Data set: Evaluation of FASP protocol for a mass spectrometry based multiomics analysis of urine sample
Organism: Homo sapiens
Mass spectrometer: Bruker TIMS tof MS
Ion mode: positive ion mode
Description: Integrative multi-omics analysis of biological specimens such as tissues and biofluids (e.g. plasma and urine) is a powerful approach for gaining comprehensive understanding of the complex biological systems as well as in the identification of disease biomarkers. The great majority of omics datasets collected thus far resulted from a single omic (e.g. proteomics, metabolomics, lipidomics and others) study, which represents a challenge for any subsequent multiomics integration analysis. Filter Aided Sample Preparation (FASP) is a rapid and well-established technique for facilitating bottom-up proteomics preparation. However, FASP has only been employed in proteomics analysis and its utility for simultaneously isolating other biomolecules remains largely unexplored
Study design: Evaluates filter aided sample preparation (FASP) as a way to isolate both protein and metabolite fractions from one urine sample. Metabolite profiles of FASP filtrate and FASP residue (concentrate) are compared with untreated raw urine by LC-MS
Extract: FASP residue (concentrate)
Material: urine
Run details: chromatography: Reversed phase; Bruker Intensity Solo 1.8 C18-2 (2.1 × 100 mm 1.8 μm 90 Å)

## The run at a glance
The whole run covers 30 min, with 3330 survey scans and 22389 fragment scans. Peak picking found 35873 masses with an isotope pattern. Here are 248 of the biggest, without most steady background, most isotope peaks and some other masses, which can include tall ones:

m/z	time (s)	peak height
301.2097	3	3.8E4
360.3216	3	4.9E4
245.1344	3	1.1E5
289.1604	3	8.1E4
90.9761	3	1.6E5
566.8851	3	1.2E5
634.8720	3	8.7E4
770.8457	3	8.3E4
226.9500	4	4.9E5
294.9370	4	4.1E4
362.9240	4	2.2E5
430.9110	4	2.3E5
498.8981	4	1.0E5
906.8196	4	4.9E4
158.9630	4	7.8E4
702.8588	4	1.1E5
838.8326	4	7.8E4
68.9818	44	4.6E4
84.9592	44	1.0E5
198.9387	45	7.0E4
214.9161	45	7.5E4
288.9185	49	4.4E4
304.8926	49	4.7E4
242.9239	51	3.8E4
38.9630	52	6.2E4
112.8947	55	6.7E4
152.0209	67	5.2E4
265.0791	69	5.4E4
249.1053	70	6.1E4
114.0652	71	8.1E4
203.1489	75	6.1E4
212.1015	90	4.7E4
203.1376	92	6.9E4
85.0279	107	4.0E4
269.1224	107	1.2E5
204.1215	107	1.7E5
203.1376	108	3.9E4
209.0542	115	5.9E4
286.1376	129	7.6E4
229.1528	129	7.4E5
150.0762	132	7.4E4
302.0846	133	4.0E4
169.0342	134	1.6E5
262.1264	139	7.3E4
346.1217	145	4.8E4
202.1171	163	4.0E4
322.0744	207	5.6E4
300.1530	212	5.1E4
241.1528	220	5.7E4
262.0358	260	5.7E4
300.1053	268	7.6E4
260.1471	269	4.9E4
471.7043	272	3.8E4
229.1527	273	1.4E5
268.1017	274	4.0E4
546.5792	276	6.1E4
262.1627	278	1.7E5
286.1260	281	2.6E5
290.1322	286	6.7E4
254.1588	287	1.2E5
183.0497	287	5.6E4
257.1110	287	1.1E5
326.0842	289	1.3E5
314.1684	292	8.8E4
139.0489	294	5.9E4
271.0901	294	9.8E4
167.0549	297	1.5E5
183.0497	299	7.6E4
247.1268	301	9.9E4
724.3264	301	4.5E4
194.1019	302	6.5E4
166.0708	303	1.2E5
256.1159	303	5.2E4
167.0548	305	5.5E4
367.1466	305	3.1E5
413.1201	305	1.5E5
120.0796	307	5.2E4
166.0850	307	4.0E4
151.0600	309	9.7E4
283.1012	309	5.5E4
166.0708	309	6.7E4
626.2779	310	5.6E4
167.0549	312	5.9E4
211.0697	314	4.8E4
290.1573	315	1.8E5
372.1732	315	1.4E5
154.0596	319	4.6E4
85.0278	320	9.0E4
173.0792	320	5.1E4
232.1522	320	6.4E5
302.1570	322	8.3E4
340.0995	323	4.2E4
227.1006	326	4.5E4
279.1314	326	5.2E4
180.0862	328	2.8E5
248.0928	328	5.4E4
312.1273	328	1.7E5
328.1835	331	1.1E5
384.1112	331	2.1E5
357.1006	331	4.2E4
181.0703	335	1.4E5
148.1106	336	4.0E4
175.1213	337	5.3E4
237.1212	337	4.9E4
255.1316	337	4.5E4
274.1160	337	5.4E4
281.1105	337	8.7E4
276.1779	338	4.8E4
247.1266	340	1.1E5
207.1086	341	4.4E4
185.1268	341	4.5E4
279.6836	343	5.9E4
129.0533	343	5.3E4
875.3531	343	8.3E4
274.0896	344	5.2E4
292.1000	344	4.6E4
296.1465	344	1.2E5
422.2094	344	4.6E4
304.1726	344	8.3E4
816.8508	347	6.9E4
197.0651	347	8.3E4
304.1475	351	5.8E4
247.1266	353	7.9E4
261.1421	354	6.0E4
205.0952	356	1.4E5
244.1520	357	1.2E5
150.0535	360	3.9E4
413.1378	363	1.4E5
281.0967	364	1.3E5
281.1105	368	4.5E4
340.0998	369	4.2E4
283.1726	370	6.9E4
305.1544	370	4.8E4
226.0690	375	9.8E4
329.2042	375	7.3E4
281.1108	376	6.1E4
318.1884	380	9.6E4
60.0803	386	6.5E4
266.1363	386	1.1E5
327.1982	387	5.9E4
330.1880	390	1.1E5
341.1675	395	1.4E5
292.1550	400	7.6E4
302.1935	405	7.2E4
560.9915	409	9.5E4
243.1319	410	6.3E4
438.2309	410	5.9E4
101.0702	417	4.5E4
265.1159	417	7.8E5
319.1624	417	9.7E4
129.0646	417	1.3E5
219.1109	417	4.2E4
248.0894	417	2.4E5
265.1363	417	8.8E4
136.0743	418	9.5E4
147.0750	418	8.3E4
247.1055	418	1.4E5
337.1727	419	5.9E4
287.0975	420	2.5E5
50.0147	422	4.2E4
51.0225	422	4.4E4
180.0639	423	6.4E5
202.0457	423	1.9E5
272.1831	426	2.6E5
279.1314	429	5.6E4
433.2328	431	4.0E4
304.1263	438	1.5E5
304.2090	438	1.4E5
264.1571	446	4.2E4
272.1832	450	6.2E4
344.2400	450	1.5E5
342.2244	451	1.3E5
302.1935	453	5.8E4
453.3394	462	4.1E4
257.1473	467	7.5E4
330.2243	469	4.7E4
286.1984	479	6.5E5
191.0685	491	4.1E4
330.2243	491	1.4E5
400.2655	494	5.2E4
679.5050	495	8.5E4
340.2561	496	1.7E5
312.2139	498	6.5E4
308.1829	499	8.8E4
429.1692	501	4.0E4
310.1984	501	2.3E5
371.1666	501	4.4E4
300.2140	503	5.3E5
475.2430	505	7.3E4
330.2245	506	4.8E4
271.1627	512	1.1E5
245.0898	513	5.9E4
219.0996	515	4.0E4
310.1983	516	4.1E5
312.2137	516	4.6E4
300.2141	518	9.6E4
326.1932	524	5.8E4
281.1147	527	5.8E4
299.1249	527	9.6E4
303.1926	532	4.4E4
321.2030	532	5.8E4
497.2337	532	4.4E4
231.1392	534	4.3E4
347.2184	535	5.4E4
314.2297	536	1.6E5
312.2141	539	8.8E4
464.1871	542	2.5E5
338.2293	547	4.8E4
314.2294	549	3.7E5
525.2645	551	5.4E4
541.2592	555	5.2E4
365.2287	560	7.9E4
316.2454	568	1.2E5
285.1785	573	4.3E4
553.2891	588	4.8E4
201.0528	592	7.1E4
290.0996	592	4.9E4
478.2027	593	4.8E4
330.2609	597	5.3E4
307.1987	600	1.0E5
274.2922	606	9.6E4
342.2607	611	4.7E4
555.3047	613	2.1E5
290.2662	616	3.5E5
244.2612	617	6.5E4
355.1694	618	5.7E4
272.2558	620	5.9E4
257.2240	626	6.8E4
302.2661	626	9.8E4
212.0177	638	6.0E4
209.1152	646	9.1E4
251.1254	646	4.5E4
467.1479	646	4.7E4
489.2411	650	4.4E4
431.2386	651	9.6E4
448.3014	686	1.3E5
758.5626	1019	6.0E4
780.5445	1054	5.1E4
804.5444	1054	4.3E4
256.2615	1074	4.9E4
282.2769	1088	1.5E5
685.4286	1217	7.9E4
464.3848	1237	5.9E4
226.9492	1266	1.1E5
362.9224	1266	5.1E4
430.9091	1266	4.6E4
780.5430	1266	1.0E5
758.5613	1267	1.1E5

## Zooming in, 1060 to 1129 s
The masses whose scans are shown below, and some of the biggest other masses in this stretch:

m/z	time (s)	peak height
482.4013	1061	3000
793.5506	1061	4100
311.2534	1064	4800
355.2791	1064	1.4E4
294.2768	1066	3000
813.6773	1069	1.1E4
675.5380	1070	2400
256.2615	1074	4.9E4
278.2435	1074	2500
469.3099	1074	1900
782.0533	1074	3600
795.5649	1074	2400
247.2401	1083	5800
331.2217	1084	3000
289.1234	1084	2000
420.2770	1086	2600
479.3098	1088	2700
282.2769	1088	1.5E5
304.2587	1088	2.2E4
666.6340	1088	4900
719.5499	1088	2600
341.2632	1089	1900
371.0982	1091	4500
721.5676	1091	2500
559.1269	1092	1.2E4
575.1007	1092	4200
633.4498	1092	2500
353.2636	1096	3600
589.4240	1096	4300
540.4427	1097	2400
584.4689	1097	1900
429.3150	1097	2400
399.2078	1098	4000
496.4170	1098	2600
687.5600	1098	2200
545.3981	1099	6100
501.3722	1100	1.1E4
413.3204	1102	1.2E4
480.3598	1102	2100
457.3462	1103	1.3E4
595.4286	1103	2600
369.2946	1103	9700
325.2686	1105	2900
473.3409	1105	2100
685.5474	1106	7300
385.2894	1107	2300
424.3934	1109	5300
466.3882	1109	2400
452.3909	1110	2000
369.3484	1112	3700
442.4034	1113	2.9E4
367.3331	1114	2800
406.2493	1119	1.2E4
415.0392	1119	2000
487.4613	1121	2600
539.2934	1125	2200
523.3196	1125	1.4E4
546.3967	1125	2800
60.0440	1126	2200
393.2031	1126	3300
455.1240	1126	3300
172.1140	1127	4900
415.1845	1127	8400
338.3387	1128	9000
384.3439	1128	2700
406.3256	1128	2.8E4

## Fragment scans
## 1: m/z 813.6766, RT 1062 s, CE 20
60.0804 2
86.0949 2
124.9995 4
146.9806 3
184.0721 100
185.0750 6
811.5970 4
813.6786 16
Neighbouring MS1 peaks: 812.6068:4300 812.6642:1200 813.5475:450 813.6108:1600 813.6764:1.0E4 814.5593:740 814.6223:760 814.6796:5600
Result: Lipid SM 42:2;O2 (C47H93N2O6P, [M+H]+); chains and positions are not fixed.

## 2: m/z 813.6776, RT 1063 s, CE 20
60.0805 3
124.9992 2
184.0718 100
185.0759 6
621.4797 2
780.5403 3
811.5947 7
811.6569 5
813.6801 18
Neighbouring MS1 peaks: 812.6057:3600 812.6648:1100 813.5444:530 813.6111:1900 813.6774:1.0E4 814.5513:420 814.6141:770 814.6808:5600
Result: Level 3: SM 42:2;O2 | C47H93N2O6P | [M+H]+.

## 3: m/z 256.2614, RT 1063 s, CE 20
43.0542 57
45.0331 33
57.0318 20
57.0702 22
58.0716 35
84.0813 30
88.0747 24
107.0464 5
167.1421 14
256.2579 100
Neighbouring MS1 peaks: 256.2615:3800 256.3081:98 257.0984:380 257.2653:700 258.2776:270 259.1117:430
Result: By mass alone: 88.0747 C4H10NO+, 45.0331 C2H5O+, 43.0542 C3H7+.

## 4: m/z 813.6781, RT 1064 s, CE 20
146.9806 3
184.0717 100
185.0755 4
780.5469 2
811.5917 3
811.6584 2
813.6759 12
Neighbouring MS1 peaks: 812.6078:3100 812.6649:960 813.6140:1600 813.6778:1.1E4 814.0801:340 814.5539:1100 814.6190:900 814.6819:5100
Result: Lipid SM 42:2;O2 (C47H93N2O6P, [M+H]+); chains and positions are not fixed.

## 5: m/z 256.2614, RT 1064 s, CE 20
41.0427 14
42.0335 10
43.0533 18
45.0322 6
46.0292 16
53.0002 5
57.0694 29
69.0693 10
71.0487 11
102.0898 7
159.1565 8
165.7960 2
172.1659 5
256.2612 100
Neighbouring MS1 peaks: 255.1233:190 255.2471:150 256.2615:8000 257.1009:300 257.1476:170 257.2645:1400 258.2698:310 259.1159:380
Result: Composition C16H34NO+; not identified further.

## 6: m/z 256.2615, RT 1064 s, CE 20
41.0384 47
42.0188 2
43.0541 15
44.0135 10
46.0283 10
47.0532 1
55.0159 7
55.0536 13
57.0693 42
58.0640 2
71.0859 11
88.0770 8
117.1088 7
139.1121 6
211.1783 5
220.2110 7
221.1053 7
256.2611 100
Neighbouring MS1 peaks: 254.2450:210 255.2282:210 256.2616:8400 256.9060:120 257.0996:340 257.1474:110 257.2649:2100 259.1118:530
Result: C16H34NO+; most likely C16H33NO as [M+H]+. No structure assigned.

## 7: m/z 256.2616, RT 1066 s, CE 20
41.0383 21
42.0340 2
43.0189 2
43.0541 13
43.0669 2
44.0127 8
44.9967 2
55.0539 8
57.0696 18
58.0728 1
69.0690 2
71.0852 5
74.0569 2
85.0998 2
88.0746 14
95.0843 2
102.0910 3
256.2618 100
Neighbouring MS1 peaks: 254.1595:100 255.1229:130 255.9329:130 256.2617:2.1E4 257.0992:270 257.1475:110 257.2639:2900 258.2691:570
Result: C16H34NO+; most likely C16H33NO as [M+H]+. No structure assigned.

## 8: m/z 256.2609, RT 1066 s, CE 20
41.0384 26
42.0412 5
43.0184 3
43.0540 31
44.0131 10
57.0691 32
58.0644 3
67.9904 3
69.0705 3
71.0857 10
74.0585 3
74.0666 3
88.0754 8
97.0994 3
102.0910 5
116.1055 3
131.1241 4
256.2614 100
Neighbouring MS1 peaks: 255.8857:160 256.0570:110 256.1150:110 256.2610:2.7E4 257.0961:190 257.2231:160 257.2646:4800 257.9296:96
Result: C16H34NO+; most likely C16H33NO as [M+H]+. No structure assigned.

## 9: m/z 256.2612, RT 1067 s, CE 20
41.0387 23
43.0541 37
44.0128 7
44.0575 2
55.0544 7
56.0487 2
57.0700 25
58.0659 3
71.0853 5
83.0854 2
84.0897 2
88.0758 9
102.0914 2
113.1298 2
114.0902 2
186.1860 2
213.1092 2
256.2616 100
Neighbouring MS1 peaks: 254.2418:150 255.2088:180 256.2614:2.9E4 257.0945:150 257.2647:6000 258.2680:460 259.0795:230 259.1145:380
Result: C16H34NO+; most likely C16H33NO as [M+H]+. No structure assigned.

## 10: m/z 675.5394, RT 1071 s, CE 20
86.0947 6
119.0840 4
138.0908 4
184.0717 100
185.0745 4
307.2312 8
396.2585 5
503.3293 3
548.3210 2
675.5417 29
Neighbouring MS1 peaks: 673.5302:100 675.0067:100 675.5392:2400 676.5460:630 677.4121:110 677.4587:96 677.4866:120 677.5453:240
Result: Lipid: SM 32:1;O2 (C37H75N2O6P, [M+H]+).

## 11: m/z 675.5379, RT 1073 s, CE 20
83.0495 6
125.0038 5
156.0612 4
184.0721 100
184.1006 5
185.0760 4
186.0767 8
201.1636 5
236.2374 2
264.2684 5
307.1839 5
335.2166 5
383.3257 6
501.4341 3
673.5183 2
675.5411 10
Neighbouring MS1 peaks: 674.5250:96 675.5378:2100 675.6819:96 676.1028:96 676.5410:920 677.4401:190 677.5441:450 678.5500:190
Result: Lipid: SM 32:1;O2 (C37H75N2O6P, [M+H]+).

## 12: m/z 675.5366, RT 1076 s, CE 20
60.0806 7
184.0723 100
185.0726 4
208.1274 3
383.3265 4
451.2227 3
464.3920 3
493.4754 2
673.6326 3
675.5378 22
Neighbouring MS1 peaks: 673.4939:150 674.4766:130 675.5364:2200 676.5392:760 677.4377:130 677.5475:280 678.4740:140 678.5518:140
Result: sphingomyelin; SM 32:1;O2; C37H75N2O6P; [M+H]+.

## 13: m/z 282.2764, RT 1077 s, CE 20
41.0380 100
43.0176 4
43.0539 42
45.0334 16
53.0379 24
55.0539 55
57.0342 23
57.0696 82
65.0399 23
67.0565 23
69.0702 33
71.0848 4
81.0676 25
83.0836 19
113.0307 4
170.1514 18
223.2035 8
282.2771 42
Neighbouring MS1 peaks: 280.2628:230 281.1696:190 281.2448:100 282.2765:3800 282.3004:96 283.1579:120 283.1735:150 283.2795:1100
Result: Composition C18H36NO+; not identified further.

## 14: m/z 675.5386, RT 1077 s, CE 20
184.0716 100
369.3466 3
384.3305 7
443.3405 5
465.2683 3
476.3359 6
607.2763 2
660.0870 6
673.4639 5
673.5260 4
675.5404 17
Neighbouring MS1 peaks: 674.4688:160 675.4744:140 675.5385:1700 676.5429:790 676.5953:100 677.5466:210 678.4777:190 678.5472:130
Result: Fragments are those of a sphingomyelin. Mass fits SM 32:1;O2, C37H75N2O6P, as [M+H]+.

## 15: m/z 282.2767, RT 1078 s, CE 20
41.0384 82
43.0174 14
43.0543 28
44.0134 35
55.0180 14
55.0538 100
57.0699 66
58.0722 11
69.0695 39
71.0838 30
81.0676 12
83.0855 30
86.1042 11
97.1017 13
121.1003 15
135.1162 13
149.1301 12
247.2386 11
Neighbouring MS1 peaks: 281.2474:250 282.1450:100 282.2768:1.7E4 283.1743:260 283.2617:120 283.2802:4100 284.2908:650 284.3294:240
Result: C18H36NO+; most likely C18H35NO as [M+H]+. No structure assigned.

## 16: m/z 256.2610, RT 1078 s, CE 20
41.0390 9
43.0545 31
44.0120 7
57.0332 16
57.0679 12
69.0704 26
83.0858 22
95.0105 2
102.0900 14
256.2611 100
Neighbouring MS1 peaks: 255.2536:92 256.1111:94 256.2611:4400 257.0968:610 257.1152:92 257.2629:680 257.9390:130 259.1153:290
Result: C16H34NO+; most likely C16H33NO as [M+H]+. No structure assigned.

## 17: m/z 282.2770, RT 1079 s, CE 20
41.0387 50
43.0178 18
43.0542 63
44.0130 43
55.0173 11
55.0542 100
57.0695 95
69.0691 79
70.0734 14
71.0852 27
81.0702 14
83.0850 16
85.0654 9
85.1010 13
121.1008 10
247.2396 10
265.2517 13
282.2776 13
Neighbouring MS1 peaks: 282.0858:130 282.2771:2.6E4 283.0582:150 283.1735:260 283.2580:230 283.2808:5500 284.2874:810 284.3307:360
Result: C18H36NO+; most likely C18H35NO as [M+H]+. No structure assigned.

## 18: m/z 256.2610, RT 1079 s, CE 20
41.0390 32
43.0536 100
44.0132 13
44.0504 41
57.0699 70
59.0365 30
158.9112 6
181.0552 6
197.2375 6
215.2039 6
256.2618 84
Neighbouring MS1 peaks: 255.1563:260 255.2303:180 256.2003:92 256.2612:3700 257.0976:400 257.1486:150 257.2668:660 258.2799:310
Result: C16H34NO+; most likely C16H33NO as [M+H]+. No structure assigned.

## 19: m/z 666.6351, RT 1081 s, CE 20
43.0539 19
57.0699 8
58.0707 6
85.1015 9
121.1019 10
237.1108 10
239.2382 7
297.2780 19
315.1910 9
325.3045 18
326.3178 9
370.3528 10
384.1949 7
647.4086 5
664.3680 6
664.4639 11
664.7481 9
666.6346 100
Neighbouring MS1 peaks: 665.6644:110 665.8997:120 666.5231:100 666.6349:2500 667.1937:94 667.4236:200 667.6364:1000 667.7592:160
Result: Ion formula probably C42H84NO4+. This scan alone may not settle the call.

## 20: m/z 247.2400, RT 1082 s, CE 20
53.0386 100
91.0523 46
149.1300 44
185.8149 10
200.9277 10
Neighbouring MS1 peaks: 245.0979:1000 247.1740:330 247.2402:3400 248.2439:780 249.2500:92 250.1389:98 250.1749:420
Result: Composition C18H31+; not identified further. This scan alone may not settle the call.

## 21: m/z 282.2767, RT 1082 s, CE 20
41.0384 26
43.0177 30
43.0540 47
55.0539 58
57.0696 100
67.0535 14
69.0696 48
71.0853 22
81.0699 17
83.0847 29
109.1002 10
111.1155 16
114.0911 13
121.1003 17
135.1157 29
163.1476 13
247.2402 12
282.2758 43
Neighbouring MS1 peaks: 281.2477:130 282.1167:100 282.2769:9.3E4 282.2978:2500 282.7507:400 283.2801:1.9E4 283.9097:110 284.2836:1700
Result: C18H36NO+; most likely C18H35NO as [M+H]+. No structure assigned.

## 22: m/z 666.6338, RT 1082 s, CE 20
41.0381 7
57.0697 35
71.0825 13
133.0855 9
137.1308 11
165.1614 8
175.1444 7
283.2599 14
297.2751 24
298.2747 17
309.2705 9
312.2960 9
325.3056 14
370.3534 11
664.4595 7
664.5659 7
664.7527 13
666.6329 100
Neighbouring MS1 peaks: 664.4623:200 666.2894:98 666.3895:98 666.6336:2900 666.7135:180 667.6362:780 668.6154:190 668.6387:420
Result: Ion formula probably C42H84NO4+.

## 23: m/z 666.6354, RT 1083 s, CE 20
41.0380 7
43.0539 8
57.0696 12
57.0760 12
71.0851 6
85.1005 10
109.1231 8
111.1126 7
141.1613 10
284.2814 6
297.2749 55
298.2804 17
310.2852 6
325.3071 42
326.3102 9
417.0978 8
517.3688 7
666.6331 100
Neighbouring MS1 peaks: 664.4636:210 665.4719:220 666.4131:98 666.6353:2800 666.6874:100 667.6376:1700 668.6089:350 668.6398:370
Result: Ion formula probably C42H84NO4+. This scan alone may not settle the call.

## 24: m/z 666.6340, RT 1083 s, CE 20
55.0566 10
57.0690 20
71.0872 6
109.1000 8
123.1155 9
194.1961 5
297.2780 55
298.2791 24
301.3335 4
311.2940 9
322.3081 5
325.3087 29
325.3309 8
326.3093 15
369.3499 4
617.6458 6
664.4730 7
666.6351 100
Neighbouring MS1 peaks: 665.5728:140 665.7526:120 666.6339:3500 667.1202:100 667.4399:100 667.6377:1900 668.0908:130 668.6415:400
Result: Ion formula probably C42H84NO4+.

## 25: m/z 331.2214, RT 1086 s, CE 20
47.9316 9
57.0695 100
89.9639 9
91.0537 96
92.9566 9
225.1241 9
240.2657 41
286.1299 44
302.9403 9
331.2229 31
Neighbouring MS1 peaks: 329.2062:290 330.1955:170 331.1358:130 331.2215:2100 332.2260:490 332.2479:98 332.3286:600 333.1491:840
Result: By mass alone: 91.0537 C7H7+, 57.0695 C4H9+.

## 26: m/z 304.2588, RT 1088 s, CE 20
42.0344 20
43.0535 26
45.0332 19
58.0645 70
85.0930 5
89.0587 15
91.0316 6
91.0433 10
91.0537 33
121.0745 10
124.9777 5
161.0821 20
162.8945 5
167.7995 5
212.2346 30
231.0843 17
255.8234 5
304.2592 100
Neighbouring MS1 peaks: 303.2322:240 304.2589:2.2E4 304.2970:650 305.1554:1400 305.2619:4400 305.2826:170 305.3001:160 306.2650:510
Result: Elutes with scan 15, and the two masses fit one molecule, C18H35NO, as [M+H]+ there and [M+Na]+ here. The ion is then C18H35NNaO+.

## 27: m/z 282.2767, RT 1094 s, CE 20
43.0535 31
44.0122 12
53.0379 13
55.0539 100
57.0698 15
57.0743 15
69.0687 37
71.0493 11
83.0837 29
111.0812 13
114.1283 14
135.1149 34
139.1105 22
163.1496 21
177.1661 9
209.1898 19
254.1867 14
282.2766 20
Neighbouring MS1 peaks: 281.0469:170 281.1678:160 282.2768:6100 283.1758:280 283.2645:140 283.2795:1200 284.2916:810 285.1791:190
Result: Composition C18H36NO+; not identified further.

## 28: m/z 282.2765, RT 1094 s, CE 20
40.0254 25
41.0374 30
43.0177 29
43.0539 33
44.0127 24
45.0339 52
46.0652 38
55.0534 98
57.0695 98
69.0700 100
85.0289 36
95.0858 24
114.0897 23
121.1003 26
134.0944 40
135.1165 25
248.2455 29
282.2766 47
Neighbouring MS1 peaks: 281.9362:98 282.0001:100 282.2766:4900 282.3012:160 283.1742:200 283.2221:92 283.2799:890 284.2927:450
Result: Composition C18H36NO+; not identified further.

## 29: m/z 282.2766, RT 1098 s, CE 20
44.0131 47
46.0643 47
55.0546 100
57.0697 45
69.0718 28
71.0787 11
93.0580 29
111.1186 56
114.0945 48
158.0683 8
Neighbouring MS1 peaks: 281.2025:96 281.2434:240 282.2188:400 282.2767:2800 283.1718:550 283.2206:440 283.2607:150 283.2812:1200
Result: Composition C18H36NO+; not identified further.

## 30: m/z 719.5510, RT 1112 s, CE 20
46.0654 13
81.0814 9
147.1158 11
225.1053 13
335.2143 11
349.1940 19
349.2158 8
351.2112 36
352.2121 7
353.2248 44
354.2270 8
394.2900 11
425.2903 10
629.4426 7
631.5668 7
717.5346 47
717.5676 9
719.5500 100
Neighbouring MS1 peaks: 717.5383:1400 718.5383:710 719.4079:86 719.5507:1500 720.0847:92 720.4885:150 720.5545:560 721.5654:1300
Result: By mass alone: 147.1158 C11H15+.

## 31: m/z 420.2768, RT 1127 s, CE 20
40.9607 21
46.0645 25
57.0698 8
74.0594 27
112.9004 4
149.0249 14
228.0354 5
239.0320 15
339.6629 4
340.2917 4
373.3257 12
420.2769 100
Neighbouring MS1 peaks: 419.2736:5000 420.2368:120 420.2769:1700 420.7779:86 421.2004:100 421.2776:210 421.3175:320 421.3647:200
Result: By mass alone: 74.0594 C3H8NO+, 57.0698 C4H9+, 46.0645 C2H8N+.

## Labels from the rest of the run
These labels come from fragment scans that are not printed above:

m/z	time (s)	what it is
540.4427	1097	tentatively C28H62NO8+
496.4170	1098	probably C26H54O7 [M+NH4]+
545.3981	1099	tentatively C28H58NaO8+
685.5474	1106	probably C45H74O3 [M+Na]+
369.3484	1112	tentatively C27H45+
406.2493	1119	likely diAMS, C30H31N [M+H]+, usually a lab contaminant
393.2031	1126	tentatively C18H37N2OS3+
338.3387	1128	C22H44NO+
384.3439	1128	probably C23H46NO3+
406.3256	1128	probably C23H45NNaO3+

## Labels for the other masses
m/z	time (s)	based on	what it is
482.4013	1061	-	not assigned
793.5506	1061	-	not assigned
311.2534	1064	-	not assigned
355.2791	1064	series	likely a PEG-type polymer or detergent, in a series with steps of C2H4O
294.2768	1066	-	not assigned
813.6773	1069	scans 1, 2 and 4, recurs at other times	SM 42:2;O2, C47H93N2O6P [M+H]+ (perhaps background, or a peak's tail)
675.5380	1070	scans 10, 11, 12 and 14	SM 32:1;O2, C37H75N2O6P [M+H]+
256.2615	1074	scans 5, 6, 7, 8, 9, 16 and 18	probably C16H33NO [M+H]+
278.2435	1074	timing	probably [M+Na]+ of the molecule that gives 256.2615 (C16H33NO)
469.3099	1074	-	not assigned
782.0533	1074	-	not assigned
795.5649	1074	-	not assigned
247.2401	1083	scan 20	probably C18H31+
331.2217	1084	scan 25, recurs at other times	not assigned (perhaps background, or a peak's tail)
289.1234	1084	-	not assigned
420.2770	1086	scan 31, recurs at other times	not assigned (perhaps background, or a peak's tail)
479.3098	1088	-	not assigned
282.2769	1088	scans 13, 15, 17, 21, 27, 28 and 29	probably C18H35NO [M+H]+
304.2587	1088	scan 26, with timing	probably [M+Na]+ of the molecule that gives 282.2769 (C18H35NO)
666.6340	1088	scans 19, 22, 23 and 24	tentatively C42H84NO4+
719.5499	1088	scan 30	not assigned
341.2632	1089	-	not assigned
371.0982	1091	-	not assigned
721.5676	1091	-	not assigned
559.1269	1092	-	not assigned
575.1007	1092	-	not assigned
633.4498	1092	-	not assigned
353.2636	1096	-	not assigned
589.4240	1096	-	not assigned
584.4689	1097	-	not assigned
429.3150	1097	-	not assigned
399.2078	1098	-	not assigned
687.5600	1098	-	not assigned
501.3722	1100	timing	probably [M+Na]+ of the molecule that gives 496.4170 (C26H54O7)
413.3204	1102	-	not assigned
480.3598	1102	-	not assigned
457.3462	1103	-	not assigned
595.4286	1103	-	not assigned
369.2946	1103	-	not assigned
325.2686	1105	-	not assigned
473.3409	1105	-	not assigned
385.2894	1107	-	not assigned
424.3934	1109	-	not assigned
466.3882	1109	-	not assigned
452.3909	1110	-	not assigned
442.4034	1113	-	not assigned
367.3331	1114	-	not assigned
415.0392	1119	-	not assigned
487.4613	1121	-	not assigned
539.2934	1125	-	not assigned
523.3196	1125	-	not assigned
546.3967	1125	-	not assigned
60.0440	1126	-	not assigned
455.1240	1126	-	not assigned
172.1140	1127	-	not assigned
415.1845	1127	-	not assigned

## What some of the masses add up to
- At 1074 s, 2 masses probably come from one molecule, C16H33NO: 256.2615 [M+H]+ and 278.2435 [M+Na]+.
- At 1088 s, 2 masses probably come from one molecule, C18H35NO: 282.2769 [M+H]+ and 304.2587 [M+Na]+.
- At 1098 s, 2 masses probably come from one molecule, C26H54O7: 496.4170 [M+NH4]+ and 501.3722 [M+Na]+.